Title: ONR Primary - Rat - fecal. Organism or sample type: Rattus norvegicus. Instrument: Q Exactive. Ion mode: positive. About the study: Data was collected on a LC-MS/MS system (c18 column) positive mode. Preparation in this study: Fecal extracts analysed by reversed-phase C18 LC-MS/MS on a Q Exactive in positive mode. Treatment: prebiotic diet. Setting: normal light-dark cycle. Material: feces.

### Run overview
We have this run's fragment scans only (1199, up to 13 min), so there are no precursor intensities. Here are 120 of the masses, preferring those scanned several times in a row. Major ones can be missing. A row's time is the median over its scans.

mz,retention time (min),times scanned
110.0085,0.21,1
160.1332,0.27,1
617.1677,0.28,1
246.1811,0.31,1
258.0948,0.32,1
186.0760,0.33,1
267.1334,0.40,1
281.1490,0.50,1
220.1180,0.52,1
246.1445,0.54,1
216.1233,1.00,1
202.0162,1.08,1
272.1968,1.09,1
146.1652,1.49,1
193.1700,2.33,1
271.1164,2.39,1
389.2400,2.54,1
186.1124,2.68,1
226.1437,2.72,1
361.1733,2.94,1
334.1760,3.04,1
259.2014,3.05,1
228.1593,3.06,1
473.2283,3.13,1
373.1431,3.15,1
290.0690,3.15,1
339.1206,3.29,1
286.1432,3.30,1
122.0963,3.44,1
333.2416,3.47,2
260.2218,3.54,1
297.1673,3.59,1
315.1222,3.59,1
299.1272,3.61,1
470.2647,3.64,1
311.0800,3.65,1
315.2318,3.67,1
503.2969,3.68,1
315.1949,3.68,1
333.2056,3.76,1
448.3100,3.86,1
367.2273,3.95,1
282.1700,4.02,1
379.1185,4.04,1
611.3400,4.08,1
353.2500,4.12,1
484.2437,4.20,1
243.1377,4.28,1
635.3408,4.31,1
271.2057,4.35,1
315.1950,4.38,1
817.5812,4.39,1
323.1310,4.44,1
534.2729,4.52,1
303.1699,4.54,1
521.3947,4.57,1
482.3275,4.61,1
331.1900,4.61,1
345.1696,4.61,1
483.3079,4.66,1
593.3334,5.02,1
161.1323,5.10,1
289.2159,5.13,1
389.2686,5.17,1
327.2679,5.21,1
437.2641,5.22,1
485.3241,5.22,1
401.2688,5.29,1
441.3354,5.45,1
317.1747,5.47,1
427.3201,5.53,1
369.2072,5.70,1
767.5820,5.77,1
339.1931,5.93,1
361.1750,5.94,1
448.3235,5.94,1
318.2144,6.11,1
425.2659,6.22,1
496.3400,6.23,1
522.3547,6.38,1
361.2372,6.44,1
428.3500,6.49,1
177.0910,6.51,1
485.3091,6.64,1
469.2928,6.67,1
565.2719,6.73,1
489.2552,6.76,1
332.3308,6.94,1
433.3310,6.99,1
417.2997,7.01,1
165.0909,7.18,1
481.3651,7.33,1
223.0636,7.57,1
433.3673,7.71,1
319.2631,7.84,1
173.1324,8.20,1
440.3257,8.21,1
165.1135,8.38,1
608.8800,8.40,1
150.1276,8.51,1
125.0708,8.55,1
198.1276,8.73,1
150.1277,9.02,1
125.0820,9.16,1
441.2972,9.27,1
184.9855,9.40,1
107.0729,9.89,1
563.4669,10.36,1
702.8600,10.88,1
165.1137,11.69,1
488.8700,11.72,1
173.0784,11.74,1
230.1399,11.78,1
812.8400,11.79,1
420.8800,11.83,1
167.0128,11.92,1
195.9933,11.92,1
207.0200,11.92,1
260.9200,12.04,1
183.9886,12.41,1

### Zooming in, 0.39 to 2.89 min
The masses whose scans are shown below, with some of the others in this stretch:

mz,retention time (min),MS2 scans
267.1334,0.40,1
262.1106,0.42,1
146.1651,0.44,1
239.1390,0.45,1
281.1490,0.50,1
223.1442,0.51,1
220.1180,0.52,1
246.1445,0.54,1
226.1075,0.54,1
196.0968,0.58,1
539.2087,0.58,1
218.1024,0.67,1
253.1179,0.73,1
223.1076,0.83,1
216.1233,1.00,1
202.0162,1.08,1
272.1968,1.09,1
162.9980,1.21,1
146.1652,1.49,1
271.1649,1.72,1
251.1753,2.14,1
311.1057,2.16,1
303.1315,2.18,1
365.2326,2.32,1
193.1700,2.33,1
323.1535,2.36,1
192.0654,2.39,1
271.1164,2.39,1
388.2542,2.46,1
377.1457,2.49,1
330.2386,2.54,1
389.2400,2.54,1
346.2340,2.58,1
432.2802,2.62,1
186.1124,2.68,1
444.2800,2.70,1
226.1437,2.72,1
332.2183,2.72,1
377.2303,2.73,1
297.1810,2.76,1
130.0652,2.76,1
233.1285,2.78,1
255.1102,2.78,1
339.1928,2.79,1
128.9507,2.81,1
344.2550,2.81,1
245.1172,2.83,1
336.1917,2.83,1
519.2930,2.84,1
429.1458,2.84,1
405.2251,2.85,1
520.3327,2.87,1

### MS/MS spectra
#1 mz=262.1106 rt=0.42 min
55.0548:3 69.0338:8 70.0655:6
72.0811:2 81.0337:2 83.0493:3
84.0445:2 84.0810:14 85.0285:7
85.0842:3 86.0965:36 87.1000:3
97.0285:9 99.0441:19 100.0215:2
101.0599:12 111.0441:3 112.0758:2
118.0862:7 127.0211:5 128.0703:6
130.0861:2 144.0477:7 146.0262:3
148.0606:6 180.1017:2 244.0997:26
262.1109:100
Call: Best ion formula, uncertain: C11H20NO4S+.
Peak formulas, by exact mass:
- m/z 262.1109 C11H20NO4S+ (precursor)
- m/z 244.0997 C11H18NO3S+ loss of H2O
- m/z 180.1017 C10H14NO2+
- m/z 148.0606 C5H10NO4+
- m/z 146.0262 C5H8NO2S+
- m/z 144.0477 C6H10NOS+
- m/z 130.0861 C6H12NO2+
- m/z 128.0703 C6H10NO2+
- m/z 127.0211 C6H7OS+
- m/z 118.0862 C5H12NO2+
- m/z 112.0758 C6H10NO+
- m/z 111.0441 C6H7O2+
- m/z 101.0599 C5H9O2+
- m/z 100.0215 C4H6NS+
- m/z 99.0441 C5H7O2+
- m/z 97.0285 C5H5O2+
- m/z 86.0965 C5H12N+
- m/z 85.0285 C4H5O2+
- m/z 84.0810 C5H10N+
- m/z 84.0445 C4H6NO+
- m/z 83.0493 C5H7O+
- m/z 81.0337 C5H5O+
- m/z 72.0811 C4H10N+
- m/z 70.0655 C4H8N+
- m/z 69.0338 C4H5O+
- m/z 55.0548 C4H7+

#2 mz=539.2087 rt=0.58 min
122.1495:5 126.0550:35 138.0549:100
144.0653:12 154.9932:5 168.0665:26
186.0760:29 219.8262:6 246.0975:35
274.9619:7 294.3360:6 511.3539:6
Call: Likely formula C21H34N2O14 ([M+H]+, ion C21H35N2O14+). Class: Organooxygen compounds.
Chance of each structure for C21H34N2O14 [M+H]+:
- CC(=O)NC1C(OC2C(CO)OC(O)C(NC(C)=O)C2OC(C)C(=O)O)OC(CO)C(O)C1OC(C)=O (in silico): 0.09
- CC(=O)NC1C(OC2C(CO)OC(O)C(NC(C)=O)C2OC(C)=O)OC(CO)C(O)C1OC(C)C(=O)O (in silico): 0.08
- (DAG)(NAM)-None, CC(=O)NC1C(OC2C(CO)OC(O)C(NC(C)=O)C2OC(C)C(=O)O)OC(COC(C)=O)C(O)C1O: 0.03
- other: 0.80
Peak formulas, by exact mass:
- m/z 246.0975 C10H16NO6+
- m/z 186.0760 C8H12NO4+
- m/z 168.0665 C8H10NO3+
- m/z 144.0653 C6H10NO3+
- m/z 138.0549 C7H8NO2+
- m/z 126.0550 C6H8NO2+

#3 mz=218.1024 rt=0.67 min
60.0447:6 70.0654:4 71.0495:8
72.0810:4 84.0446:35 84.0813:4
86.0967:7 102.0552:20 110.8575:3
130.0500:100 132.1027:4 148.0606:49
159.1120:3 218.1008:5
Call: Likely formula C9H15NO5 ([M+H]+, ion C9H16NO5+).
Chance of each structure for C9H15NO5 [M+H]+:
- 2-(butanoylamino)pentanedioic acid, CCCC(=O)NC(CCC(=O)O)C(=O)O: 0.43
- other: 0.57
Peak formulas, by exact mass:
- m/z 218.1008 C9H16NO5+ (precursor)
- m/z 148.0606 C5H10NO4+ loss of C4H6O
- m/z 132.1027 C6H14NO2+ loss of C3H2O3
- m/z 130.0500 C5H8NO3+ loss of C4H8O2
- m/z 102.0552 C4H8NO2+
- m/z 86.0967 C5H12N+
- m/z 84.0813 C5H10N+
- m/z 84.0446 C4H6NO+
- m/z 71.0495 C4H7O+
- m/z 70.0654 C4H8N+
- m/z 60.0447 C2H6NO+

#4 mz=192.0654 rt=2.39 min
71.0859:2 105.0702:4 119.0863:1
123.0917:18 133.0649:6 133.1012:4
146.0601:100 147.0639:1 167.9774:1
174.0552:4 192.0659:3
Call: Likely formula C10H9NO3 ([M+H]+, ion C10H10NO3+).
Chance of each structure for C10H9NO3 [M+H]+:
- (2-oxo-2,3-dihydro-1H-indol-3-yl)acetic acid, O=C(O)CC1C(O)=Nc2ccccc21: 0.22
- 3-oxo-2,4-dihydro-1H-quinoline-2-carboxylic acid, O=C(O)C1Nc2ccccc2CC1=O: 0.06
- 2-oxo-1,2,3,4-tetrahydroquinoline-4-carboxylic acid, O=C(O)C1CC(O)=Nc2ccccc21: 0.03
- 5-hydroxyindole-3-acetic acid, O=C(O)Cc1c[nH]c2ccc(O)cc12: 0.03
- other: 0.66
Peak formulas, by exact mass:
- m/z 192.0659 C10H10NO3+ (precursor)
- m/z 146.0601 C9H8NO+ loss of CH2O2
- m/z 133.0649 C9H9O+ loss of CHNO2

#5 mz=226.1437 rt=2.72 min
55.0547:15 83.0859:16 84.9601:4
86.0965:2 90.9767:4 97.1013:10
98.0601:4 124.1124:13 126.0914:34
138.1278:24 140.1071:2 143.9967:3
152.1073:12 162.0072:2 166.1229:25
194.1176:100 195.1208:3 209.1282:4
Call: Likely formula C12H19NO3 ([M+H]+, ion C12H20NO3+).
Peak formulas, by exact mass:
- m/z 194.1176 C11H16NO2+ loss of CH4O
- m/z 166.1229 C10H16NO+ loss of C2H4O2
- m/z 152.1073 C9H14NO+ loss of C3H6O2
- m/z 138.1278 C9H16N+ loss of C3H4O3
- m/z 126.0914 C7H12NO+
- m/z 124.1124 C8H14N+
- m/z 97.1013 C7H13+
- m/z 83.0859 C6H11+
- m/z 55.0547 C4H7+

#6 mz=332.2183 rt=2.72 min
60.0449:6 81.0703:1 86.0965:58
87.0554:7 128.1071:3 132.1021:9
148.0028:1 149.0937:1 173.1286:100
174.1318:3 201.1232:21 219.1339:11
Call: Likely formula C15H29N3O5 ([M+H]+, ion C15H30N3O5+). Class: Carboxylic acids and derivatives.
Chance of each structure for C15H29N3O5 [M+H]+:
- Ser-Ile-Ile, CCC(C)C(NC(=O)C(NC(=O)C(N)CO)C(C)CC)C(=O)O: 0.16
- Ser-Ile-Leu, CCC(C)C(NC(=O)C(N)CO)C(=O)NC(CC(C)C)C(=O)O: 0.10
- Ser-Leu-Leu, CC(C)CC(NC(=O)C(CC(C)C)NC(=O)C(N)CO)C(=O)O: 0.04
- Ser-Leu-Ile, CCC(C)C(NC(=O)C(CC(C)C)NC(=O)C(N)CO)C(=O)O: 0.04
- other: 0.66
Peak formulas, by exact mass:
- m/z 219.1339 C9H19N2O4+
- m/z 201.1232 C9H17N2O3+
- m/z 173.1286 C8H17N2O2+
- m/z 132.1021 C6H14NO2+
- m/z 87.0554 C3H7N2O+
- m/z 86.0965 C5H12N+
- m/z 60.0449 C2H6NO+

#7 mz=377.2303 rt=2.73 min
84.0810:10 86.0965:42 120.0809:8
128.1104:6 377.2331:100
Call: Best ion formula, uncertain: C17H34N3O4S+. What was isolated is the M+1 isotope of that ion.

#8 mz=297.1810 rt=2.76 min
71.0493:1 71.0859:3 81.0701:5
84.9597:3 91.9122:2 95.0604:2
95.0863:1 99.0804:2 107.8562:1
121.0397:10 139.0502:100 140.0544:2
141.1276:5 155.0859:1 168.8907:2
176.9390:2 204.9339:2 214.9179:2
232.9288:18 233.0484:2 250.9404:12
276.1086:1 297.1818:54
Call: Best ion formula, uncertain: C15H25N2O4+. This spectrum alone may not be enough to confirm it.
Peak formulas, by exact mass:
- m/z 297.1818 C15H25N2O4+ (precursor)
- m/z 141.1276 C9H17O+
- m/z 139.0502 C6H7N2O2+
- m/z 121.0397 C6H5N2O+
- m/z 81.0701 C6H9+

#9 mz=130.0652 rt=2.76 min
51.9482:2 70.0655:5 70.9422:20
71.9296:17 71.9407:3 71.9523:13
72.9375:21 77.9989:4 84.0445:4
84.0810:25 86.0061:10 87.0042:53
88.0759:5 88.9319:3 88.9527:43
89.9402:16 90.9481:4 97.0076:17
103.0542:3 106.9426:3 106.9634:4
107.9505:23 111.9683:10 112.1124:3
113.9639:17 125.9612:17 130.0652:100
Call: Ion formula C9H8N+; adduct and structure open. This ion alone may not settle the call. Much of the strong signal is not assigned to this ion.

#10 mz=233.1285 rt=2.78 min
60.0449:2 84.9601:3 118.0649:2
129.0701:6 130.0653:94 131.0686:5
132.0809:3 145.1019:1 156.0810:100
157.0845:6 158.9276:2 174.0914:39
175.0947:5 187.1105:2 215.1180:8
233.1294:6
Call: Tentatively N-acetyl-l-tryptophanol, CC(=O)NC(CO)Cc1c[nH]c2ccccc12 (C13H16N2O2, [M+H]+).
Chance of each structure for C13H16N2O2 [M+H]+:
- N-acetyl-l-tryptophanol, CC(=O)NC(CO)Cc1c[nH]c2ccccc12: 0.62
- other: 0.38
Peak formulas, by exact mass:
- m/z 233.1294 C13H17N2O2+ (precursor)
- m/z 215.1180 C13H15N2O+ loss of H2O
- m/z 174.0914 C11H12NO+ loss of C2H5NO
- m/z 156.0810 C11H10N+ loss of C2H7NO2
- m/z 130.0653 C9H8N+
- m/z 129.0701 C10H9+

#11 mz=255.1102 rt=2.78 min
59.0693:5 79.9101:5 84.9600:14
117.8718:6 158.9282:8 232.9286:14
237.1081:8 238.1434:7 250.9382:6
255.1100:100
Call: Appears at about the same time as scan 10, and together they fit one molecule, C13H16N2O2, as [M+H]+ there and [M+Na]+ here. That would make the ion C13H16N2NaO2+.

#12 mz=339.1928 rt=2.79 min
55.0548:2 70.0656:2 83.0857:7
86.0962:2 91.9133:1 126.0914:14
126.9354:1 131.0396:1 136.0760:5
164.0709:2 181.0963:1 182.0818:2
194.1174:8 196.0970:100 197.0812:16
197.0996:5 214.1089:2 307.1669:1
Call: Small ions: 136.0760 C8H10NO+, 126.0914 C7H12NO+, 83.0857 C6H11+.

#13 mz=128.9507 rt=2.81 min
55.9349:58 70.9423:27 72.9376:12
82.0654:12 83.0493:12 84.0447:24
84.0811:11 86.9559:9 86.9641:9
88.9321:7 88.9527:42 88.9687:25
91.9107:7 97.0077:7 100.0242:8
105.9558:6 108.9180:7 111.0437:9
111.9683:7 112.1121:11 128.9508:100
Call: Reads as inorganic or metal-containing ion.

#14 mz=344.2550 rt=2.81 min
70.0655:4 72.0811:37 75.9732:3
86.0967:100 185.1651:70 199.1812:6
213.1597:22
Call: Likely formula C17H33N3O4 ([M+H]+, ion C17H34N3O4+). Class: Polypeptides.
Chance of each structure for C17H33N3O4 [M+H]+:
- Val-Ile-Ile, CCC(C)C(NC(=O)C(NC(=O)C(N)C(C)C)C(C)CC)C(=O)O: 0.06
- Val-Ile-Leu, CCC(C)C(NC(=O)C(N)C(C)C)C(=O)NC(CC(C)C)C(=O)O: 0.04
- Val-Leu-Ile, CCC(C)C(NC(=O)C(CC(C)C)NC(=O)C(N)C(C)C)C(=O)O: 0.03
- other: 0.87
Peak formulas, by exact mass:
- m/z 213.1597 C11H21N2O2+
- m/z 199.1812 C11H23N2O+
- m/z 185.1651 C10H21N2O+
- m/z 86.0967 C5H12N+
- m/z 72.0811 C4H10N+
- m/z 70.0655 C4H8N+

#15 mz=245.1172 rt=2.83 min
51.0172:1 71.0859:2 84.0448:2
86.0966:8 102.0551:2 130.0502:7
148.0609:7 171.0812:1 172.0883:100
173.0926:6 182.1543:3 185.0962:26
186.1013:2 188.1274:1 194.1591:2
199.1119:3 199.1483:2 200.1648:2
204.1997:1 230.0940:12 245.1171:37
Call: Likely formula C15H16O3 ([M+H]+, ion C15H17O3+). A better scan would help confirm this.
Chance of each structure:
- 1-(6,7-dimethoxy-8-methylnaphthalen-2-yl)ethanone, COc1cc2ccc(C(C)=O)cc2c(C)c1OC as [M+H]+: 0.08
- 4-(3,4-dimethoxyphenyl)-2,6-dimethylpyrylium, COc1ccc(-c2cc(C)[o+]c(C)c2)cc1OC as [M]+: 0.05
- 1-(5,8-dimethoxy-6-methylnaphthalen-2-yl)ethanone, COc1cc(C)c(OC)c2ccc(C(C)=O)cc12 as [M+H]+: 0.03
- other: 0.84
Peak formulas, by exact mass:
- m/z 245.1171 C15H17O3+ (precursor)
- m/z 230.0940 C14H14O3+•
- m/z 185.0962 C13H13O+ loss of C2H4O2
- m/z 172.0883 C12H12O+•

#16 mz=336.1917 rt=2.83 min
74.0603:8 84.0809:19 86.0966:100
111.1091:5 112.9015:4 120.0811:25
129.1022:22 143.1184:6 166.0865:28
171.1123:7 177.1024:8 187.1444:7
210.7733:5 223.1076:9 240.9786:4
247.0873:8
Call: Tentatively Ile-Gly-Phe, CCC(C)C(N)C(=O)NCC(=O)NC(Cc1ccccc1)C(=O)O or a related isomer (C17H25N3O4, [M+H]+). Class: Polypeptides.
Peak formulas, by exact mass:
- m/z 223.1076 C11H15N2O3+
- m/z 187.1444 C9H19N2O2+
- m/z 177.1024 C10H13N2O+
- m/z 171.1123 C8H15N2O2+
- m/z 166.0865 C9H12NO2+
- m/z 143.1184 C7H15N2O+
- m/z 129.1022 C6H13N2O+
- m/z 120.0811 C8H10N+
- m/z 86.0966 C5H12N+
- m/z 84.0809 C5H10N+
- m/z 74.0603 C3H8NO+

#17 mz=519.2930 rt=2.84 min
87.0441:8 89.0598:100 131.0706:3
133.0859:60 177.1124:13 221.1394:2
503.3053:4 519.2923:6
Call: Ranked ion formulas (unconfirmed): C22H48O11P+ 0.43; C27H44NaO8+ 0.38; C29H43O8+ 0.12. Small ions: 133.0859 C6H13O3+, 89.0598 C4H9O2+, 87.0441 C4H7O2+. Possible markers: 133.0859 (polyethylene glycol unit), 89.0598 (polyethylene glycol unit).

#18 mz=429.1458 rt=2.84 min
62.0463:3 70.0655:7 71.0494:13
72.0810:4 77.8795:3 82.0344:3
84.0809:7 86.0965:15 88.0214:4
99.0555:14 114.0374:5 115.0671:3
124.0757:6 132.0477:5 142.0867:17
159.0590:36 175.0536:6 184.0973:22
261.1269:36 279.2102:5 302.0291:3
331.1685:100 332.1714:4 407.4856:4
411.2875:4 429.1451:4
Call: Likely formula C15H29N2O8PS ([M+H]+, ion C15H30N2O8PS+). Class: Carboxylic acids and derivatives.
Chance of each structure for C15H29N2O8PS [M+H]+:
- butanoyl-4'-phosphopantetheine, CCCC(=O)SCCNC(=O)CCNC(=O)C(O)C(C)(C)COP(=O)(O)O: 0.48
- other: 0.52
Peak formulas, by exact mass:
- m/z 429.1451 C15H30N2O8PS+ (precursor)
- m/z 331.1685 C15H27N2O4S+ loss of H3PO4
- m/z 261.1269 C11H21N2O3S+
- m/z 184.0973 C9H14NO3+
- m/z 159.0590 C6H11N2OS+
- m/z 142.0867 C7H12NO2+
- m/z 132.0477 C5H10NOS+
- m/z 124.0757 C7H10NO+
- m/z 114.0374 C5H8NS+
- m/z 99.0555 C4H7N2O+
- m/z 88.0214 C3H6NS+
- m/z 86.0965 C5H12N+
- m/z 84.0809 C5H10N+
- m/z 72.0810 C4H10N+
- m/z 71.0494 C4H7O+
- m/z 70.0655 C4H8N+

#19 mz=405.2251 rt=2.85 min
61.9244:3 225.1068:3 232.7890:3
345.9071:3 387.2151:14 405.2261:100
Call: Likely formula C21H34O6 ([M+Na]+, ion C21H34NaO6+).
Chance of each structure for C21H34O6 [M+Na]+:
- Stemphyloxin I, CCC(CO)C1C(C)(O)C(=O)C2CC(C)(O)CC(C)C2C1(C)C(=O)C=CO: 0.35
- Bicycloalternarene B, CC(=CCCC(C)(O)C1CC2=C(CCC(O)C2=O)O1)CCC(O)C(C)(C)O: 0.04
- other: 0.61
Peak formulas, by exact mass:
- m/z 405.2261 C21H34NaO6+ (precursor)
- m/z 387.2151 C21H32NaO5+ loss of H2O

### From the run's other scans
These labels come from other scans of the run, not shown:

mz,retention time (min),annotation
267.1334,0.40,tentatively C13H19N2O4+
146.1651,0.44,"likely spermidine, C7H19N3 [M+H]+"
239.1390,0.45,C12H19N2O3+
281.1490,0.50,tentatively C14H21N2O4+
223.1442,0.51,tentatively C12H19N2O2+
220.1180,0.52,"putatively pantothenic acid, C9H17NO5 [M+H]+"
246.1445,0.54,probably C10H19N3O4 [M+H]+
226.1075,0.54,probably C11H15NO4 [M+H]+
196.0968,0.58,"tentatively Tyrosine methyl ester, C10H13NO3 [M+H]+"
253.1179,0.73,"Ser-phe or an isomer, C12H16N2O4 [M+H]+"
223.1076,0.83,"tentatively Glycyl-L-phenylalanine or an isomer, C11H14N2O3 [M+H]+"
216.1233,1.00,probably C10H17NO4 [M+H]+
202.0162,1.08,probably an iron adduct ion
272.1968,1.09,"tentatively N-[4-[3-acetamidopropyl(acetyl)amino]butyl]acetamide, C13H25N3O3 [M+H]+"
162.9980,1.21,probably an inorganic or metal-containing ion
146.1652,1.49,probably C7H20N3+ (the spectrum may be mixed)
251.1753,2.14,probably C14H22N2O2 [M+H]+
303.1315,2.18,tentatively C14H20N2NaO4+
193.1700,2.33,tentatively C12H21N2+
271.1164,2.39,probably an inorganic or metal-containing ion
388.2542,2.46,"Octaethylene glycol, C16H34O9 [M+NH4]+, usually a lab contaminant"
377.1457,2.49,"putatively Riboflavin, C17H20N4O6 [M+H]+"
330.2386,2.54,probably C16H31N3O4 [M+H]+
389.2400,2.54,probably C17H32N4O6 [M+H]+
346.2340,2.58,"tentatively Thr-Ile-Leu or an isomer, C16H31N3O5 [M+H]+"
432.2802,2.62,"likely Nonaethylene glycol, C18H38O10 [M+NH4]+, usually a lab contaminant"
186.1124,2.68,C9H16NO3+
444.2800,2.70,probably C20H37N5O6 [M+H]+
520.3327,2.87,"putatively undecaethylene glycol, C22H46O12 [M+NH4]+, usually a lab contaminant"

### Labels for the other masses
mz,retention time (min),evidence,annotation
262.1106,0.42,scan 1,tentatively C11H20NO4S+
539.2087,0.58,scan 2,probably C21H34N2O14 [M+H]+
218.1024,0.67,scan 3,probably C9H15NO5 [M+H]+
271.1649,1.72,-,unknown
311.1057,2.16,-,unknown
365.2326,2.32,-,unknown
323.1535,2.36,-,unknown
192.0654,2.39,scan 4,probably C10H9NO3 [M+H]+
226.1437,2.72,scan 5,probably C12H19NO3 [M+H]+
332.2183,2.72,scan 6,probably C15H29N3O5 [M+H]+
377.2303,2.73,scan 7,perhaps an isotope peak of C17H34N3O4S+
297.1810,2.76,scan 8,tentatively C15H25N2O4+
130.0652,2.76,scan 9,probably C9H8N+ (the spectrum may be mixed)
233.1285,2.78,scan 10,"tentatively N-acetyl-l-tryptophanol, C13H16N2O2 [M+H]+"
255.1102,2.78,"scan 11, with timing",probably [M+Na]+ of the molecule that gives 233.1285 (tentatively N-acetyl-l-tryptophanol)
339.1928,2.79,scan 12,unknown
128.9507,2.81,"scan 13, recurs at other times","probably an inorganic or metal-containing ion (perhaps background, or a peak's tail)"
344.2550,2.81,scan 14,probably C17H33N3O4 [M+H]+
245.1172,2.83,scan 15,probably C15H16O3 [M+H]+
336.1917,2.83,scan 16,"tentatively Ile-Gly-Phe or an isomer, C17H25N3O4 [M+H]+"
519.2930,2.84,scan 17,unknown
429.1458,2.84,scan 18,probably C15H29N2O8PS [M+H]+
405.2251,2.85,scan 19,probably C21H34O6 [M+Na]+

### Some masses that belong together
- At 2.78 min, 2 masses probably come from one molecule, tentatively N-acetyl-l-tryptophanol (C13H16N2O2): 233.1285 [M+H]+ and 255.1102 [M+Na]+.